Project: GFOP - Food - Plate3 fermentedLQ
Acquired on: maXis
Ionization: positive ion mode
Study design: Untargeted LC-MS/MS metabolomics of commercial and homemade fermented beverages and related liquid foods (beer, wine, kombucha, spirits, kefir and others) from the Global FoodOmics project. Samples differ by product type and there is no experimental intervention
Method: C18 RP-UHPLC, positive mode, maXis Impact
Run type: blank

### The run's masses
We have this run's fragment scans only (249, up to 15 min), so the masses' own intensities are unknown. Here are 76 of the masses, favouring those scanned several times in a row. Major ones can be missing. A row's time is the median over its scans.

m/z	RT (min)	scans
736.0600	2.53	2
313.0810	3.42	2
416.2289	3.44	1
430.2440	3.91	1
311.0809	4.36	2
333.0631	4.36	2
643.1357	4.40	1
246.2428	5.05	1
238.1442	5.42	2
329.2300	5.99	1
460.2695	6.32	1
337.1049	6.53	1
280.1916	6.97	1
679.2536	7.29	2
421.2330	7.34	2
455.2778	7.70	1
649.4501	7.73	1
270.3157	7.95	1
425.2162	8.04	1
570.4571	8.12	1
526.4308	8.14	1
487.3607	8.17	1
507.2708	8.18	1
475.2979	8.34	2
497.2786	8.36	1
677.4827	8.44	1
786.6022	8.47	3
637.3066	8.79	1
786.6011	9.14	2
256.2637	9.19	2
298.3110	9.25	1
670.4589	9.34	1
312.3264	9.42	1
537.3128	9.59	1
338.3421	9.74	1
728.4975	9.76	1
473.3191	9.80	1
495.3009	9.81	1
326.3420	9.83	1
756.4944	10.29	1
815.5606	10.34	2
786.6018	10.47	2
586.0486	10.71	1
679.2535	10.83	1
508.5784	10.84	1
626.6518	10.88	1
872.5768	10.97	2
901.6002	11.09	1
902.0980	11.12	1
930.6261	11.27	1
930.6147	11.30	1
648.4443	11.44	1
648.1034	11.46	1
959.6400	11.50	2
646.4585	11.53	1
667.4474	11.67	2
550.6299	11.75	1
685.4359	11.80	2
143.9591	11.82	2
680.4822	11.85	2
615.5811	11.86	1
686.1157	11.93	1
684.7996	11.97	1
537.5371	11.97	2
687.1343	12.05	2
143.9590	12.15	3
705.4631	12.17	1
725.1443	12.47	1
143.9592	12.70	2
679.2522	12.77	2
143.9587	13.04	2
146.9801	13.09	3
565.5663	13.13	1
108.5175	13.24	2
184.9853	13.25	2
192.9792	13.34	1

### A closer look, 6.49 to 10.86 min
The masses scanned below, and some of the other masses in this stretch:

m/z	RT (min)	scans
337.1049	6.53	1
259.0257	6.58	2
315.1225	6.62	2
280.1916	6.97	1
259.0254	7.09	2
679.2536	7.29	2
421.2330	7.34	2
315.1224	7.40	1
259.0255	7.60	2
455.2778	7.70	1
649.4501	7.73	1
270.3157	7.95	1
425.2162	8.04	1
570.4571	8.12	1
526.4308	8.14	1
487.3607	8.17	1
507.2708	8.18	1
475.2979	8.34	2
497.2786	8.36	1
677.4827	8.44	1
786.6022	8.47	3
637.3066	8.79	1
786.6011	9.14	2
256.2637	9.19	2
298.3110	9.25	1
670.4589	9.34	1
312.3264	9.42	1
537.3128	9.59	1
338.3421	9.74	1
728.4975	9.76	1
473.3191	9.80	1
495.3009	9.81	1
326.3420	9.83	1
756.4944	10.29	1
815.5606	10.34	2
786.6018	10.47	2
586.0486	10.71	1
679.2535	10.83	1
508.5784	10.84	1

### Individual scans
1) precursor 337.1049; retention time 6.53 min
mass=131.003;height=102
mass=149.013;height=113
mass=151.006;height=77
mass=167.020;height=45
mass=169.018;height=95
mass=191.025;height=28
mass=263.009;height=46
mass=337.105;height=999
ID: Tentative composition C18H18NaO5+. This scan alone may not settle the call.

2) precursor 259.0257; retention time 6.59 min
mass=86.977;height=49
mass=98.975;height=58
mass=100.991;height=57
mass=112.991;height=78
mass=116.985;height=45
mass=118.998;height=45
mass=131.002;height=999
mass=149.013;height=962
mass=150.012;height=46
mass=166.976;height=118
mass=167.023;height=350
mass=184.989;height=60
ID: Likely metal adduct ion. (p = 0.82)

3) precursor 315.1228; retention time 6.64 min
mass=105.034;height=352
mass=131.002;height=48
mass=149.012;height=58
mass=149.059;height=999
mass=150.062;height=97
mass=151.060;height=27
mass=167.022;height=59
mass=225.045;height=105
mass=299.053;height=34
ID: Likely Diethylene glycol dibenzoate, O=C(OCCOCCOC(=O)c1ccccc1)c1ccccc1 (C18H18O5, [M+H]+). (p = 0.83).
Ranked candidates for C18H18O5 [M+H]+:
- Diethylene glycol dibenzoate, O=C(OCCOCCOC(=O)c1ccccc1)c1ccccc1, p=83%
- none of these, p=17%
Peak assignments:
- 105.034: C7H5O+ benzoyl
- 149.059: C9H9O2+

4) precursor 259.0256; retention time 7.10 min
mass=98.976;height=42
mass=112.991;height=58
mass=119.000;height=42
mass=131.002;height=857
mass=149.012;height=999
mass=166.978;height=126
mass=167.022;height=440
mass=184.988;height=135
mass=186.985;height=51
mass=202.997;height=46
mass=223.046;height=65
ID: Likely metal adduct ion. (p = 0.82)

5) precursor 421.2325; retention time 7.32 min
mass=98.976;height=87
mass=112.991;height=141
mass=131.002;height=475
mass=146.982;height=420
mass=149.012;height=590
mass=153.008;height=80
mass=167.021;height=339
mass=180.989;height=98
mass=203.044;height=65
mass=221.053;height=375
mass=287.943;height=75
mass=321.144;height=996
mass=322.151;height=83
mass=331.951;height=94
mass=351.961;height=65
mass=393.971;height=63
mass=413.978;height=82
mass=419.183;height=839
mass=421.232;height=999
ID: Likely Tri(butoxyethyl)phosphate, CCCCOCCOP(=O)(OCCOCCCC)OCCOCCCC (C18H39O7P, [M+Na]+). (p = 0.90).
Ranked candidates for C18H39O7P [M+Na]+:
- Tri(butoxyethyl)phosphate, CCCCOCCOP(=O)(OCCOCCCC)OCCOCCCC, p=90%
- none of these, p=10%
Peak assignments:
- 146.982: C2H5NaO4P+
- 203.044: C6H13NaO4P+
- 321.144: C12H27NaO6P+
- 421.232: C18H39NaO7P+ (precursor)

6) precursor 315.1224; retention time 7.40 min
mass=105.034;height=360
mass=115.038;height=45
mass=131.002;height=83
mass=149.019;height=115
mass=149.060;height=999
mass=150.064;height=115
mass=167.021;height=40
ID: Likely Diethylene glycol dibenzoate, O=C(OCCOCCOC(=O)c1ccccc1)c1ccccc1 (C18H18O5, [M+H]+). (p = 0.83).
Ranked candidates for C18H18O5 [M+H]+:
- Diethylene glycol dibenzoate, O=C(OCCOCCOC(=O)c1ccccc1)c1ccccc1, p=83%
- none of these, p=17%
Peak assignments:
- 105.034: C7H5O+ benzoyl
- 115.038: C5H7O3+
- 149.060: C9H9O2+

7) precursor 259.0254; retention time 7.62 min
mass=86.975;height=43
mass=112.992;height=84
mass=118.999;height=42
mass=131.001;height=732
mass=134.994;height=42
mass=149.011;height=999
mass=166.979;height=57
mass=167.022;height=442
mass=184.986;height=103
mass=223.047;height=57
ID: Likely metal adduct ion. (p = 0.82)

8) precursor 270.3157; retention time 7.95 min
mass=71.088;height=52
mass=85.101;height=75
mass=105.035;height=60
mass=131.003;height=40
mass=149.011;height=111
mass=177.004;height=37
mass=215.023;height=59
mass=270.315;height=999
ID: The ion is C18H40N+.

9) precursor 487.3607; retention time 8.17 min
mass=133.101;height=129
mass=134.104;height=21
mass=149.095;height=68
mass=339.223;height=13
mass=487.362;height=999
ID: Ion C25H52NaO7+, likely [M+Na]+ of C25H52O7; structure open. Another ion of the same compound would help confirm this. (p = 0.88).
Peak assignments:
- 133.101: C10H13+
- 487.362: C25H52NaO7+ (precursor)

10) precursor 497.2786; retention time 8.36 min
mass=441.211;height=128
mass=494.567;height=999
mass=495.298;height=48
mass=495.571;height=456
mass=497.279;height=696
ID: The ion is C28H43NaO4P+. Another ion of the same compound would help confirm this. Some main peaks are unassigned, so the spectrum may be mixed.

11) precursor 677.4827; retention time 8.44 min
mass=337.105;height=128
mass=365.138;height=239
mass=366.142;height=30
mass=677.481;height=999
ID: The ion is C34H70NaO11+. Another ion of the same compound would help confirm this.

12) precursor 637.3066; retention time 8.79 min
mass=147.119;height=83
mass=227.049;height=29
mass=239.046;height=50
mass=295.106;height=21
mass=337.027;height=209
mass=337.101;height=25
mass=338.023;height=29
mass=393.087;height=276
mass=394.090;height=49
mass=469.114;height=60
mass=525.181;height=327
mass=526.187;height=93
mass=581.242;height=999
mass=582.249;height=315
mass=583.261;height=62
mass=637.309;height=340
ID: Tentative composition C33H51O8P2+. (p = 0.58).
Ranked candidates for C33H50O8P2 [M+H]+:
- CC(C)(C)c1ccc(OP2(=O)OCC3(CO2)COP(=O)(Oc2ccc(C(C)(C)C)cc2C(C)(C)C)OC3)c(C(C)(C)C)c1, p=47%
- none of these, p=53%
Peak assignments:
- 393.087: C15H23O8P2+
- 525.181: C25H35O8P2+
- 581.242: C29H43O8P2+
- 583.261: C29H45O8P2+
- 637.309: C33H51O8P2+ (precursor)

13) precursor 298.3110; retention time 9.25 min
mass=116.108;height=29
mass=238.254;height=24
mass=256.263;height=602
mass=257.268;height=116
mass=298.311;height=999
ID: Ion C19H40NO+, likely [M+H]+ of C19H39NO; structure open. (p = 0.88).
Peak assignments:
- 116.108: C6H14NO+
- 256.263: C16H34NO+
- 298.311: C19H40NO+ (precursor)

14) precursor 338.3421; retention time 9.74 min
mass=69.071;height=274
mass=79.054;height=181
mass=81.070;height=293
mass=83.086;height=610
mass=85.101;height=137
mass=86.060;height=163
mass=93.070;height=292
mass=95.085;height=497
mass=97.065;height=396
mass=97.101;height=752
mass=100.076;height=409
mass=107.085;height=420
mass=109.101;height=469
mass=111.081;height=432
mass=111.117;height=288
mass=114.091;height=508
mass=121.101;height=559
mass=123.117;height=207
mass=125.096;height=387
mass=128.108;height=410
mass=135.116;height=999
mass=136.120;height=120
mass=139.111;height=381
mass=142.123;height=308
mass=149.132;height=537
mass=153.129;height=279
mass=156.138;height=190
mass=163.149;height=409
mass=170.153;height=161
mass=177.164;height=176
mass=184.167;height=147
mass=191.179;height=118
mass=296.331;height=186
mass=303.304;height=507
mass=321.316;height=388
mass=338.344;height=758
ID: Ion C22H44NO+, likely [M+H]+ of C22H43NO; structure open. (p = 0.97). Likely class: Fatty Acyls.
Peak assignments:
- 69.071: C5H9+
- 79.054: C6H7+
- 81.070: C6H9+
- 83.086: C6H11+
- 85.101: C6H13+
- 86.060: C4H8NO+
- 93.070: C7H9+
- 95.085: C7H11+
- 97.065: C6H9O+
- 97.101: C7H13+
- 100.076: C5H10NO+
- 107.085: C8H11+
- 109.101: C8H13+
- 111.081: C7H11O+
- 111.117: C8H15+
- 114.091: C6H12NO+
- 121.101: C9H13+
- 123.117: C9H15+
- 125.096: C8H13O+
- 128.108: C7H14NO+
- 135.116: C10H15+
- 139.111: C9H15O+
- 142.123: C8H16NO+
- 149.132: C11H17+
- 153.129: C10H17O+
- 156.138: C9H18NO+
- 163.149: C12H19+
- 170.153: C10H20NO+
- 177.164: C13H21+
- 296.331: C20H42N+
- 303.304: C22H39+
- 321.316: C22H41O+
- 338.344: C22H44NO+ (precursor)

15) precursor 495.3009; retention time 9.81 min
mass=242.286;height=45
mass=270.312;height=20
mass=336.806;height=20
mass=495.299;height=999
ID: The ion is C29H45NaO3P+. Another ion of the same compound would help confirm this.

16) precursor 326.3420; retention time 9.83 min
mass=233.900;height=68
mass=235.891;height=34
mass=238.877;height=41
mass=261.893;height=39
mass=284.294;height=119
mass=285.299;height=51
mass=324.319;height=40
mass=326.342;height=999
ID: Tentative composition C21H44NO+.

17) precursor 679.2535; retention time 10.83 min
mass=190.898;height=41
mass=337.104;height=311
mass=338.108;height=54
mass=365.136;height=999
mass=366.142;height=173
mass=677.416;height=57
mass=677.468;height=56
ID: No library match. Tentative formulas, best first: C40H39O10+ 0.30.

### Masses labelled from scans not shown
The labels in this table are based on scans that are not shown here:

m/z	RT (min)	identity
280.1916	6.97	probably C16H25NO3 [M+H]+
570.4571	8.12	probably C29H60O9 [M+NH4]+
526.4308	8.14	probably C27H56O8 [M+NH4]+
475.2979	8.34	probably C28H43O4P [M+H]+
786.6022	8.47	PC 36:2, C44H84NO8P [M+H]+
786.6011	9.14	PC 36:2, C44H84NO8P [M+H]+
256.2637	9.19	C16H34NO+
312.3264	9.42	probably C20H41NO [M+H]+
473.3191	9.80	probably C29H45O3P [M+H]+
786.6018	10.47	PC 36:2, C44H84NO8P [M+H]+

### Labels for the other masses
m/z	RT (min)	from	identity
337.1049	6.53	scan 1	tentatively C18H18NaO5+
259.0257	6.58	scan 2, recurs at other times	probably a metal adduct ion (perhaps background, or a peak's tail)
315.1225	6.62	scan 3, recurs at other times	likely Diethylene glycol dibenzoate, C18H18O5 [M+H]+, usually a lab contaminant (perhaps background, or a peak's tail)
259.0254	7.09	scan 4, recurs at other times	probably a metal adduct ion (perhaps background, or a peak's tail)
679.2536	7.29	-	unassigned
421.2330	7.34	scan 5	likely Tri(butoxyethyl)phosphate, C18H39O7P [M+Na]+, usually a lab contaminant
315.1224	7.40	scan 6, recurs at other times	likely Diethylene glycol dibenzoate, C18H18O5 [M+H]+, usually a lab contaminant (perhaps background, or a peak's tail)
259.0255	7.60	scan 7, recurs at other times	probably a metal adduct ion (perhaps background, or a peak's tail)
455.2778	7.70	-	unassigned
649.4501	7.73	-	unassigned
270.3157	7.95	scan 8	probably C18H40N+
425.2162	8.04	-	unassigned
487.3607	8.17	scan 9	probably C25H52O7 [M+Na]+
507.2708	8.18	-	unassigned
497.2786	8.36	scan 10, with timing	probably [M+Na]+ of the molecule that gives 475.2979 (C28H43O4P)
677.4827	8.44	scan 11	probably C34H70NaO11+
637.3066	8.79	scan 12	tentatively C33H51O8P2+
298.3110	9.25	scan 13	probably C19H39NO [M+H]+
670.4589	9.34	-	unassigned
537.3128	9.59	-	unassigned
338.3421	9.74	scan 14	probably C22H43NO [M+H]+
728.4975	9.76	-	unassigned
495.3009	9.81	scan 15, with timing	probably [M+Na]+ of the molecule that gives 473.3191 (C29H45O3P)
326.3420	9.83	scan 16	tentatively C21H44NO+
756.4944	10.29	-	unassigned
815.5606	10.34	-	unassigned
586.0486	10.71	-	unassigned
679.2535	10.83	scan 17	unassigned
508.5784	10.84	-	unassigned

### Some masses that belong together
- At 8.34 min, 2 masses probably come from one molecule, C28H43O4P: 475.2979 [M+H]+ and 497.2786 [M+Na]+.
- At 9.80 min, 2 masses probably come from one molecule, C29H45O3P: 473.3191 [M+H]+ and 495.3009 [M+Na]+.